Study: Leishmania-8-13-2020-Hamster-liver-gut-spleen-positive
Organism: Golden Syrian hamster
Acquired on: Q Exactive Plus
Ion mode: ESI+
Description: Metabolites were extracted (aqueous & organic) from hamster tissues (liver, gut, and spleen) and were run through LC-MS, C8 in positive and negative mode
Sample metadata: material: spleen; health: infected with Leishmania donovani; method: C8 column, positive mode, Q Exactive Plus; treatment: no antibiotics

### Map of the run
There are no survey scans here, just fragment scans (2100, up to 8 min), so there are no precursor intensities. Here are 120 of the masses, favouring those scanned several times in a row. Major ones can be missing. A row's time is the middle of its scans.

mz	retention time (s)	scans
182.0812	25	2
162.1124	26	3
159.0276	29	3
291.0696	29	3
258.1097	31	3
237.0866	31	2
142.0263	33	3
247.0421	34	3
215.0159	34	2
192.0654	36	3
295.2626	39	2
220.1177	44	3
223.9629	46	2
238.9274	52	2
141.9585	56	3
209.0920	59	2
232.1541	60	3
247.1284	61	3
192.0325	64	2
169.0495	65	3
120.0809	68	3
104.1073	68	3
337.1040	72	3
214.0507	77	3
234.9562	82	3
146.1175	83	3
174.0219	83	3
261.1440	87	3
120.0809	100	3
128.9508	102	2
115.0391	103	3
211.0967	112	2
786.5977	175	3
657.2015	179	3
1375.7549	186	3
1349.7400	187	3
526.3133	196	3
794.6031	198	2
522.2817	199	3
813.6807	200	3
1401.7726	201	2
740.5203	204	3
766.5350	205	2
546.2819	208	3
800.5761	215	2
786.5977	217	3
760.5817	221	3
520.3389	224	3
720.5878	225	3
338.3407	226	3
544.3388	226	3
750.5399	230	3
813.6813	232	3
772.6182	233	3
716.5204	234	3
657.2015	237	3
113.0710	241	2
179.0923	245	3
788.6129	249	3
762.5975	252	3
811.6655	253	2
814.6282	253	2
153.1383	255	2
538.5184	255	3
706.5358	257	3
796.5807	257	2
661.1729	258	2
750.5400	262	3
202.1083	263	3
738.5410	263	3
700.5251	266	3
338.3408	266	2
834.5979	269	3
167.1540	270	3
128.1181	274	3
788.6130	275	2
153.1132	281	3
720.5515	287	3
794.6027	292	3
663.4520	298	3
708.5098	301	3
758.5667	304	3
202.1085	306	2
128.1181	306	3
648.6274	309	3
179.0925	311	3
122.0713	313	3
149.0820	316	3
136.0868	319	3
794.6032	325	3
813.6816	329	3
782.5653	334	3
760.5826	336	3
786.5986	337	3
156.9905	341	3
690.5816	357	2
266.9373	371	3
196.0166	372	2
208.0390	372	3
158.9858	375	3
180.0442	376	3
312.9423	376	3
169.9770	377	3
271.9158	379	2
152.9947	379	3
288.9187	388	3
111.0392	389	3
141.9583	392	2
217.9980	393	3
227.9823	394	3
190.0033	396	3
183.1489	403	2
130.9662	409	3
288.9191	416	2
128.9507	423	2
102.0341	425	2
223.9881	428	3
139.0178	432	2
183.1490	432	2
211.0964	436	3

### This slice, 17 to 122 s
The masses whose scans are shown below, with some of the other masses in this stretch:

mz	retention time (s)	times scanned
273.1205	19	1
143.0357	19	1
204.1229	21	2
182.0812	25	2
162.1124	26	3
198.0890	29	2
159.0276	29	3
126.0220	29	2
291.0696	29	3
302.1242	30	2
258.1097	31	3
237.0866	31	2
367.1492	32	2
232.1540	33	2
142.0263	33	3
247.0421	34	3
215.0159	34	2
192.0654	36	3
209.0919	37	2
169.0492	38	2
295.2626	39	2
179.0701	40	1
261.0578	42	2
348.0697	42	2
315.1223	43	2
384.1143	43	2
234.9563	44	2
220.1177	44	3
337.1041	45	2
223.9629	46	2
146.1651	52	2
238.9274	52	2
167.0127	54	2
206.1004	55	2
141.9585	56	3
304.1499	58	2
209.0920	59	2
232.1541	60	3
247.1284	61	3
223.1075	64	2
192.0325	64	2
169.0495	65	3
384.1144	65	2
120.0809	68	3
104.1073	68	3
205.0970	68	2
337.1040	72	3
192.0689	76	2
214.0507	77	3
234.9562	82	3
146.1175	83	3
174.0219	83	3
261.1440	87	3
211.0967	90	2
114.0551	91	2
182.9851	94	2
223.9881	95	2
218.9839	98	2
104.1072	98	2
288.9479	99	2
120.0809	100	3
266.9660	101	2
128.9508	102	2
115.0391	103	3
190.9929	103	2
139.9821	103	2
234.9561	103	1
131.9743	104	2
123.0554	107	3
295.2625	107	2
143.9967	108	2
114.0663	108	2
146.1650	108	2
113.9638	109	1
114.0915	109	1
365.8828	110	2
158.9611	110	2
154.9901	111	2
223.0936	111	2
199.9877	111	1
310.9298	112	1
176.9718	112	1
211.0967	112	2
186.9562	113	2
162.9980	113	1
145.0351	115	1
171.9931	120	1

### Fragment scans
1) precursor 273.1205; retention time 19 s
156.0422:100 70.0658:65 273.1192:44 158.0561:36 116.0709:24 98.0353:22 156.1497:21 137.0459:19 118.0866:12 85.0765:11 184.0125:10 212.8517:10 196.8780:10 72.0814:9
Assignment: Low-mass fragments fit 118.0866 C5H12NO2+, 116.0709 C5H10NO2+, 85.0765 C4H9N2+, 72.0814 C4H10N+, 70.0658 C4H8N+. Often a marker: 70.0658 (proline immonium); isomers are possible.

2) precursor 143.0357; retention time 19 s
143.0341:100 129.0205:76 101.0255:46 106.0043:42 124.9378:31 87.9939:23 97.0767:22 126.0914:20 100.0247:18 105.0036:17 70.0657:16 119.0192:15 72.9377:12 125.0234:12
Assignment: Losses from the precursor: C2H2O to 101.0255.

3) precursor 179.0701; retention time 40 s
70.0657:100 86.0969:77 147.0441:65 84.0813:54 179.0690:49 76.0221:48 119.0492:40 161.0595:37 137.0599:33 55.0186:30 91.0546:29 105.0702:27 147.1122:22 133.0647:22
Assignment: Losses from the precursor: H2O to 161.0595, CH4O to 147.0441, C2H2O to 137.0599, C2H4O2 to 119.0492. Low-mass fragments fit 105.0702 C8H9+, 91.0546 C7H7+, 70.0657 C4H8N+, 55.0186 C3H3O+. Often a marker: 91.0546 (benzyl or tropylium), 70.0657 (proline immonium); isomers are possible.

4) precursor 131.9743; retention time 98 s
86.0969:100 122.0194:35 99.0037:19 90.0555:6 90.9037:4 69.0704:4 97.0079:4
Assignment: Not annotated.

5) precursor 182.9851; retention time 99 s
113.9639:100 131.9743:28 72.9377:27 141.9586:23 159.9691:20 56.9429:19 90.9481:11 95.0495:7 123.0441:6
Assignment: Reads as inorganic or metal-containing ion. (p = 0.80)

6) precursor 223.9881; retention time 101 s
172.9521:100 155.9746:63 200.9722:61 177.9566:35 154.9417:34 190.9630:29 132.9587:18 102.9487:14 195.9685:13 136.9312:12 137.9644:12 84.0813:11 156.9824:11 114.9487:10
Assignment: Reads as inorganic or metal-containing ion. (p = 0.80)

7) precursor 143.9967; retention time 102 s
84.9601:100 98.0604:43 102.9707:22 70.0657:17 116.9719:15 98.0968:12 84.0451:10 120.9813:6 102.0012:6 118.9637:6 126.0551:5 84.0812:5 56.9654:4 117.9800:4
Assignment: Probably not a sample metabolite as such: calcium adduct ion, CaC4H5N2Na+. This scan alone may not settle the call. (p = 0.78)

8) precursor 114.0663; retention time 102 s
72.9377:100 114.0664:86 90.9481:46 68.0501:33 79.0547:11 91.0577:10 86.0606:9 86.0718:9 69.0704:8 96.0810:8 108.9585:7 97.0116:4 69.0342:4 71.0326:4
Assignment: Best ion formula, uncertain: C4H8N3O+.

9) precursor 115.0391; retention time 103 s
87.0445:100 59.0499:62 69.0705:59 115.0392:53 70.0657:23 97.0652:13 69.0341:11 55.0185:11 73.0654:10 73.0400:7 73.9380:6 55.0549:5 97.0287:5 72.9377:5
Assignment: Losses from the precursor: CO to 87.0445, CH2O2 to 69.0341, C2H4O2 to 55.0185. Low-mass fragments fit 87.0445 C4H7O2+, 73.0400 C2H5N2O+, 69.0341 C4H5O+, 59.0499 C3H7O+, 55.0549 C4H7+, 55.0185 C3H3O+.

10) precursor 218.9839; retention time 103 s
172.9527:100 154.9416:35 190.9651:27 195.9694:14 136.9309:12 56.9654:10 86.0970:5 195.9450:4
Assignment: Reads as inorganic or metal-containing ion. (p = 0.80)

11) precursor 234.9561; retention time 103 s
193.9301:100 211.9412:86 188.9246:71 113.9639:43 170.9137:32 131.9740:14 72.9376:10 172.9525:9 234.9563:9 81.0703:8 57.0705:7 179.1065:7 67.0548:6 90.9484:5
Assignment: Reads as inorganic or metal-containing ion. (p = 0.80)

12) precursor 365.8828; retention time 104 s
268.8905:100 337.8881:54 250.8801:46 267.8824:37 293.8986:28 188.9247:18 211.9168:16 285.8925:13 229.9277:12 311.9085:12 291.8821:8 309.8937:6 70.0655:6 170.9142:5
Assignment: Reads as inorganic or metal-containing ion. (p = 0.80)

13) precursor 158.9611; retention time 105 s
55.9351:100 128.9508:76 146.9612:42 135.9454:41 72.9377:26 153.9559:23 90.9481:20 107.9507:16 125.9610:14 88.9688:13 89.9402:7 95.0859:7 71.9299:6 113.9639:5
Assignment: Reads as inorganic or metal-containing ion. (p = 0.80)

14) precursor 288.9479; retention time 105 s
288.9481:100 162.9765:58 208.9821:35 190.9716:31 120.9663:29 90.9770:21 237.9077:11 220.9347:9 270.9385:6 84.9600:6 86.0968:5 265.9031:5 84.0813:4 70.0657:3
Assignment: [M+Na]+ of C3H8O10P2; best candidate, uncertain: 2,3-Bisphosphoglyceric acid, O=C(O)C(COP(=O)(O)O)OP(=O)(O)O. (p = 0.69).
Possible structures for C3H8O10P2 [M+Na]+ (probability):
- 2,3-Bisphosphoglyceric acid, O=C(O)C(COP(=O)(O)O)OP(=O)(O)O, p=0.69
- 1,3-Bisphosphoglyceric acid, O=C(OP(=O)(O)O)C(O)COP(=O)(O)O, p=0.08
- something else, p=0.23
Annotated peaks:
- 288.9481 C3H8NaO10P2+ precursor
- 270.9385 C3H6NaO9P2+ (loss of H2O)
- 208.9821 C3H7NaO7P+ (loss of HPO3)
- 190.9716 C3H5NaO6P+ (loss of H3PO4)
- 162.9765 C2H5NaO5P+

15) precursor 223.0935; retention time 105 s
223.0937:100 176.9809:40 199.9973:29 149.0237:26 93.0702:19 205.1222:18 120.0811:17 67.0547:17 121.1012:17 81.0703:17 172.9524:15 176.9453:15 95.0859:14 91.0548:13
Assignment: Low-mass fragments fit 121.1012 C9H13+, 95.0859 C7H11+, 93.0702 C7H9+, 81.0703 C6H9+, 67.0547 C5H7+.

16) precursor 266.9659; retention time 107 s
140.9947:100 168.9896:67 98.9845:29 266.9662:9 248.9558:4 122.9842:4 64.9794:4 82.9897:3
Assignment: Appears at about the same time as scan 14, and the two masses fit one molecule, C3H8O10P2, as [M+Na]+ there and [M+H]+ here. Tentatively 2,3-Bisphosphoglyceric acid, O=C(O)C(COP(=O)(O)O)OP(=O)(O)O or a related isomer (C3H8O10P2, [M+H]+). (p = 0.63). Likely class: Organic phosphonic acids and derivatives.
Possible structures for C3H8O10P2 [M+H]+ (probability):
- 2,3-Bisphosphoglyceric acid, O=C(O)C(COP(=O)(O)O)OP(=O)(O)O, p=0.48
- 1,3-Bisphosphoglyceric acid, O=C(OP(=O)(O)O)C(O)COP(=O)(O)O, p=0.09
- (1,2-dihydroxy-3-oxo-3-phosphonooxypropyl)phosphonic acid, O=C(OP(=O)(O)O)C(O)C(O)P(=O)(O)O, p=0.03
- something else, p=0.40
Annotated peaks:
- 266.9662 C3H9O10P2+ precursor
- 248.9558 C3H7O9P2+ (loss of H2O)
- 168.9896 C3H6O6P+ (loss of H3PO4)
- 140.9947 C2H6O5P+
- 122.9842 C2H4O4P+
- 98.9845 H4O4P+

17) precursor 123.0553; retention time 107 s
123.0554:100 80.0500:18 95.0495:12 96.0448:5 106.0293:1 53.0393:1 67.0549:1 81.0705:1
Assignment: [M+H]+ of C6H6N2O; best candidate, uncertain: Nicotinamide, NC(=O)c1cccnc1. (p = 0.62).
Possible structures for C6H6N2O [M+H]+ (probability):
- Nicotinamide, NC(=O)c1cccnc1, p=0.62
- something else, p=0.38
Annotated peaks:
- 123.0554 C6H7N2O+ precursor
- 106.0293 C6H4NO+ (loss of NH3)
- 96.0448 C5H6NO+ (loss of HCN)
- 80.0500 C5H6N+ (loss of HNCO)
- 67.0549 C5H7+ (loss of CN2O)
- 53.0393 C4H5+ (loss of C2H2N2O)

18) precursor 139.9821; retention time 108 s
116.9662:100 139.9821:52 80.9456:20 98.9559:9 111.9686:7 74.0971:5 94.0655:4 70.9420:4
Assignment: Reads as inorganic or metal-containing ion. (p = 0.80)

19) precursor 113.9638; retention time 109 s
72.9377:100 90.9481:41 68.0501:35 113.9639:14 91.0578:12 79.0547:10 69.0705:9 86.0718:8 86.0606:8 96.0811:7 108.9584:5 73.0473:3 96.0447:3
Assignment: Probably not a sample metabolite as such: iron adduct ion, FeC2H4NO+. (p = 0.97)

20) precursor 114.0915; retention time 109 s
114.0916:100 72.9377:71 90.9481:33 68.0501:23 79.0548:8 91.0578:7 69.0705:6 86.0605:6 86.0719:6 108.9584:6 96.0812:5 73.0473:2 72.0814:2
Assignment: Likely formula C6H11NO ([M+H]+, ion C6H12NO+).

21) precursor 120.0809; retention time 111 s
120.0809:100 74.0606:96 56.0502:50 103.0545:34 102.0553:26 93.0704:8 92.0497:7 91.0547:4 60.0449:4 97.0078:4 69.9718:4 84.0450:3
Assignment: Ion formula C8H10N+; adduct and structure open. This scan alone may not settle the call.

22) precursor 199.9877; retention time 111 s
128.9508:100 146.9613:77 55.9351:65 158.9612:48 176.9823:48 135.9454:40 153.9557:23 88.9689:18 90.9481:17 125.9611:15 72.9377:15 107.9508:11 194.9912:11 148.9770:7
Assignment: Reads as inorganic or metal-containing ion. (p = 0.80)

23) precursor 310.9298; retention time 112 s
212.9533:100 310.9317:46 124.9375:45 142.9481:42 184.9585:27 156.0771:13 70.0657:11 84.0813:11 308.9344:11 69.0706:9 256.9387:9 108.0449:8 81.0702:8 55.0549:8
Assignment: Reads as inorganic or metal-containing ion. (p = 0.80)

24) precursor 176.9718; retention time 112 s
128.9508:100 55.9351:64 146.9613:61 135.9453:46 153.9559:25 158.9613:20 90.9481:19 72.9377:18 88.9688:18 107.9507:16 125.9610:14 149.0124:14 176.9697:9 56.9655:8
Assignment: Reads as inorganic or metal-containing ion. (p = 0.80)

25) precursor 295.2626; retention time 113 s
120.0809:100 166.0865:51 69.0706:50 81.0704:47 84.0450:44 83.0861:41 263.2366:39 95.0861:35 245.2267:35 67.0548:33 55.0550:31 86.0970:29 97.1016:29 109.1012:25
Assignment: Losses from the precursor: CH4O to 263.2366. Low-mass fragments fit 109.1012 C8H13+, 97.1016 C7H13+, 95.0861 C7H11+, 86.0970 C5H12N+, 84.0450 C4H6NO+, 83.0861 C6H11+, 81.0704 C6H9+, 69.0706 C5H9+, 67.0548 C5H7+, 55.0550 C4H7+. Often a marker: 86.0970 (leucine or isoleucine immonium), 84.0450 (glutamate or glutamine fragment); isomers are possible.

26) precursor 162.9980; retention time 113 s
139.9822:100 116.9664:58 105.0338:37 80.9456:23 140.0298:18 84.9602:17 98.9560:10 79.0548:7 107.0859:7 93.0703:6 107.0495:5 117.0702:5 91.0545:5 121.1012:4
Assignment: Reads as inorganic or metal-containing ion. This scan alone may not settle the call. (p = 0.78)

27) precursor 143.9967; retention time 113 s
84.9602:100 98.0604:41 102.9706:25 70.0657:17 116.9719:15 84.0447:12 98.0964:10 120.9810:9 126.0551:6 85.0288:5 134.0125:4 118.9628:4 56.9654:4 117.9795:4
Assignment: Probably not a sample metabolite as such: calcium adduct ion, CaC4H5N2Na+. This scan alone may not settle the call. (p = 0.78)

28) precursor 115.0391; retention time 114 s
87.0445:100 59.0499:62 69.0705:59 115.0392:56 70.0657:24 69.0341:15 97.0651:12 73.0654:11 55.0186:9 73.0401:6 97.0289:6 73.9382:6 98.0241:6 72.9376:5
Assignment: Losses from the precursor: CO to 87.0445, CH2O2 to 69.0341. Low-mass fragments fit 97.0289 C5H5O2+, 87.0445 C4H7O2+, 73.0401 C2H5N2O+, 69.0341 C4H5O+, 59.0499 C3H7O+, 55.0186 C3H3O+.

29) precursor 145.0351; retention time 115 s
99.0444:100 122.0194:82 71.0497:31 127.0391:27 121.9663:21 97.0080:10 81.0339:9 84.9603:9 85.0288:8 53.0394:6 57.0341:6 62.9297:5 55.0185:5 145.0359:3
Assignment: Unassigned.

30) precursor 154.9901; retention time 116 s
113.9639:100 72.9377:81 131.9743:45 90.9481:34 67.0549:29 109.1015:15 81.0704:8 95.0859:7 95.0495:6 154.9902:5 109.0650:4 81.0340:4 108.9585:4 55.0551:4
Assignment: Probably not a sample metabolite as such: iron adduct ion, FeC4H7N2O+. (p = 0.95)

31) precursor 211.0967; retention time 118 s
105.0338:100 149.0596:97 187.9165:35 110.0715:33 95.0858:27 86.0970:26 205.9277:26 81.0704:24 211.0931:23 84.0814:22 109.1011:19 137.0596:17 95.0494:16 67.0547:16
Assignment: Low-mass fragments fit 110.0715 C5H8N3+, 109.1011 C8H13+, 95.0858 C7H11+, 95.0494 C6H7O+, 81.0704 C6H9+, 67.0547 C5H7+. Often a marker: 110.0715 (histidine immonium); isomers are possible.

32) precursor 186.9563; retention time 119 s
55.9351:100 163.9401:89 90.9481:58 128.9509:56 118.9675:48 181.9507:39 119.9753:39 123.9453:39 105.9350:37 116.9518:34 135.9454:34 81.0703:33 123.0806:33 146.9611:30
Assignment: Reads as inorganic or metal-containing ion. (p = 0.80)

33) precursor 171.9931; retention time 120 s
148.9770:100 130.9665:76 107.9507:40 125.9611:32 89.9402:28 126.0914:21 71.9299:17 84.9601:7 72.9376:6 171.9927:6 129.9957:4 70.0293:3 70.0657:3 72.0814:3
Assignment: Reads as inorganic or metal-containing ion. (p = 0.80)

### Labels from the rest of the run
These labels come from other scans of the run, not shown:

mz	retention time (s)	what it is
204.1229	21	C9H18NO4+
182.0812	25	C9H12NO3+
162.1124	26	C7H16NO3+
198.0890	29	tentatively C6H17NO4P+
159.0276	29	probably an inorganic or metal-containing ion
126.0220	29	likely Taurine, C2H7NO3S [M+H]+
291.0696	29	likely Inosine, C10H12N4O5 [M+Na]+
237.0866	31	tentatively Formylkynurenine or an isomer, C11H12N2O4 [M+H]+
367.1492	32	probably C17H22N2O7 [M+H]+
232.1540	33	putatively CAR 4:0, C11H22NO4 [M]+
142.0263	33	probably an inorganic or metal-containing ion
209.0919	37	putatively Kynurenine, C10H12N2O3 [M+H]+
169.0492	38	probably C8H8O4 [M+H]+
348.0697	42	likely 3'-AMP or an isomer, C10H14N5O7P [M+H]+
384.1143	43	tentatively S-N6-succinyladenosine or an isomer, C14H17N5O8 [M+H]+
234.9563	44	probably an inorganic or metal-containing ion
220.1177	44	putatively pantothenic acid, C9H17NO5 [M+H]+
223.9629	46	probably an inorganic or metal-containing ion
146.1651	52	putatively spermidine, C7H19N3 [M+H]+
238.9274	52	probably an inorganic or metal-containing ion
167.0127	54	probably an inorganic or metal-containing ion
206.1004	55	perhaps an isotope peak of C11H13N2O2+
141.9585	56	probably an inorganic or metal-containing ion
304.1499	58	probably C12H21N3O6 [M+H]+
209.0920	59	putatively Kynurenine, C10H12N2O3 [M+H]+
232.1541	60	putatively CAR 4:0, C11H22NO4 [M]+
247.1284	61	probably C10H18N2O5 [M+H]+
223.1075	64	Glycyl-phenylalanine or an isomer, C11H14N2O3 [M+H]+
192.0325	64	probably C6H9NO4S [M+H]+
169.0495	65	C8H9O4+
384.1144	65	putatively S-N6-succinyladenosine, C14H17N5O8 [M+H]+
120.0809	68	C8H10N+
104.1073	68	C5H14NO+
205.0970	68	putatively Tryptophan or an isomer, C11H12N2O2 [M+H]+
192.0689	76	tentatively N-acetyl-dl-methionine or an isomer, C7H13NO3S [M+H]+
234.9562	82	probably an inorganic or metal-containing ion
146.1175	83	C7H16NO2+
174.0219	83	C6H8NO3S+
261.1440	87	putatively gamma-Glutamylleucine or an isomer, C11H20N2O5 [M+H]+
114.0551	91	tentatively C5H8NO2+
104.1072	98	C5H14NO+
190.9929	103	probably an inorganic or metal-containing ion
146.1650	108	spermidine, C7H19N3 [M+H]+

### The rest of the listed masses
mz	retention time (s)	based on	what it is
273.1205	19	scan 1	unlabelled
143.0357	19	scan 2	unlabelled
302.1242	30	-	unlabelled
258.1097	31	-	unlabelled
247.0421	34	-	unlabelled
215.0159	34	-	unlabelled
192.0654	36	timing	probably [M+H-NH3]+ of the molecule that gives 209.0919 (putatively Kynurenine)
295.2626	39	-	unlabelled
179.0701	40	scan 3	unlabelled
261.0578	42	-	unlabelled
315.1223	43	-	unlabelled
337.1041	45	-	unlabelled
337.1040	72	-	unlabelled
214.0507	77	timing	probably [M+Na]+ of the molecule that gives 192.0689 (tentatively N-acetyl-dl-methionine or an isomer)
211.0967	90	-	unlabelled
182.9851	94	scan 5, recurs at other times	probably an inorganic or metal-containing ion (perhaps background, or a peak's tail)
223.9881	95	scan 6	probably an inorganic or metal-containing ion
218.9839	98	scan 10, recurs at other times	probably an inorganic or metal-containing ion (perhaps background, or a peak's tail)
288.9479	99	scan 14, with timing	probably [M+Na]+ of the molecule that gives 266.9660 (tentatively 2,3-Bisphosphoglyceric acid or an isomer)
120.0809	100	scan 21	probably C8H10N+
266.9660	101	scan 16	tentatively 2,3-Bisphosphoglyceric acid or an isomer, C3H8O10P2 [M+H]+
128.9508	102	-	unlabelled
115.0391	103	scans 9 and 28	unlabelled
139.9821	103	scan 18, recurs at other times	probably an inorganic or metal-containing ion (perhaps background, or a peak's tail)
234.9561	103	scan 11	probably an inorganic or metal-containing ion
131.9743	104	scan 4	unlabelled
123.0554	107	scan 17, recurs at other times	tentatively Nicotinamide, C6H6N2O [M+H]+ (perhaps background, or a peak's tail)
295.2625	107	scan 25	unlabelled
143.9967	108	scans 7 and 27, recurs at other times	probably a calcium adduct ion (perhaps background, or a peak's tail)
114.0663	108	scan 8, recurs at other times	tentatively C4H8N3O+ (perhaps background, or a peak's tail)
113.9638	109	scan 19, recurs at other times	probably an iron adduct ion (perhaps background, or a peak's tail)
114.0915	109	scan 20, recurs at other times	probably C6H11NO [M+H]+ (perhaps background, or a peak's tail)
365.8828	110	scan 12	probably an inorganic or metal-containing ion
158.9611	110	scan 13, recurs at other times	probably an inorganic or metal-containing ion (perhaps background, or a peak's tail)
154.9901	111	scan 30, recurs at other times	probably an iron adduct ion (perhaps background, or a peak's tail)
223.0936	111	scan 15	unlabelled
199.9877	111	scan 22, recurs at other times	probably an inorganic or metal-containing ion (perhaps background, or a peak's tail)
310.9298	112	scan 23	probably an inorganic or metal-containing ion
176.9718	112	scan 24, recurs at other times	probably an inorganic or metal-containing ion (perhaps background, or a peak's tail)
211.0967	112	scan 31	unlabelled
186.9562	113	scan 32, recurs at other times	probably an inorganic or metal-containing ion (perhaps background, or a peak's tail)
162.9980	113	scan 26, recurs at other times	probably an inorganic or metal-containing ion (perhaps background, or a peak's tail)
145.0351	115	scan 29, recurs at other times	unlabelled (perhaps background, or a peak's tail)
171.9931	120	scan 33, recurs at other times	probably an inorganic or metal-containing ion (perhaps background, or a peak's tail)

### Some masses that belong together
- At 37 s, 2 masses probably come from one molecule, putatively Kynurenine (C10H12N2O3): 209.0919 [M+H]+ and 192.0654 [M+H-NH3]+.
- At 76 s, 2 masses probably come from one molecule, tentatively N-acetyl-dl-methionine or an isomer (C7H13NO3S): 192.0689 [M+H]+ and 214.0507 [M+Na]+.
- At 101 s, 2 masses probably come from one molecule, tentatively 2,3-Bisphosphoglyceric acid or an isomer (C3H8O10P2): 266.9660 [M+H]+ and 288.9479 [M+Na]+.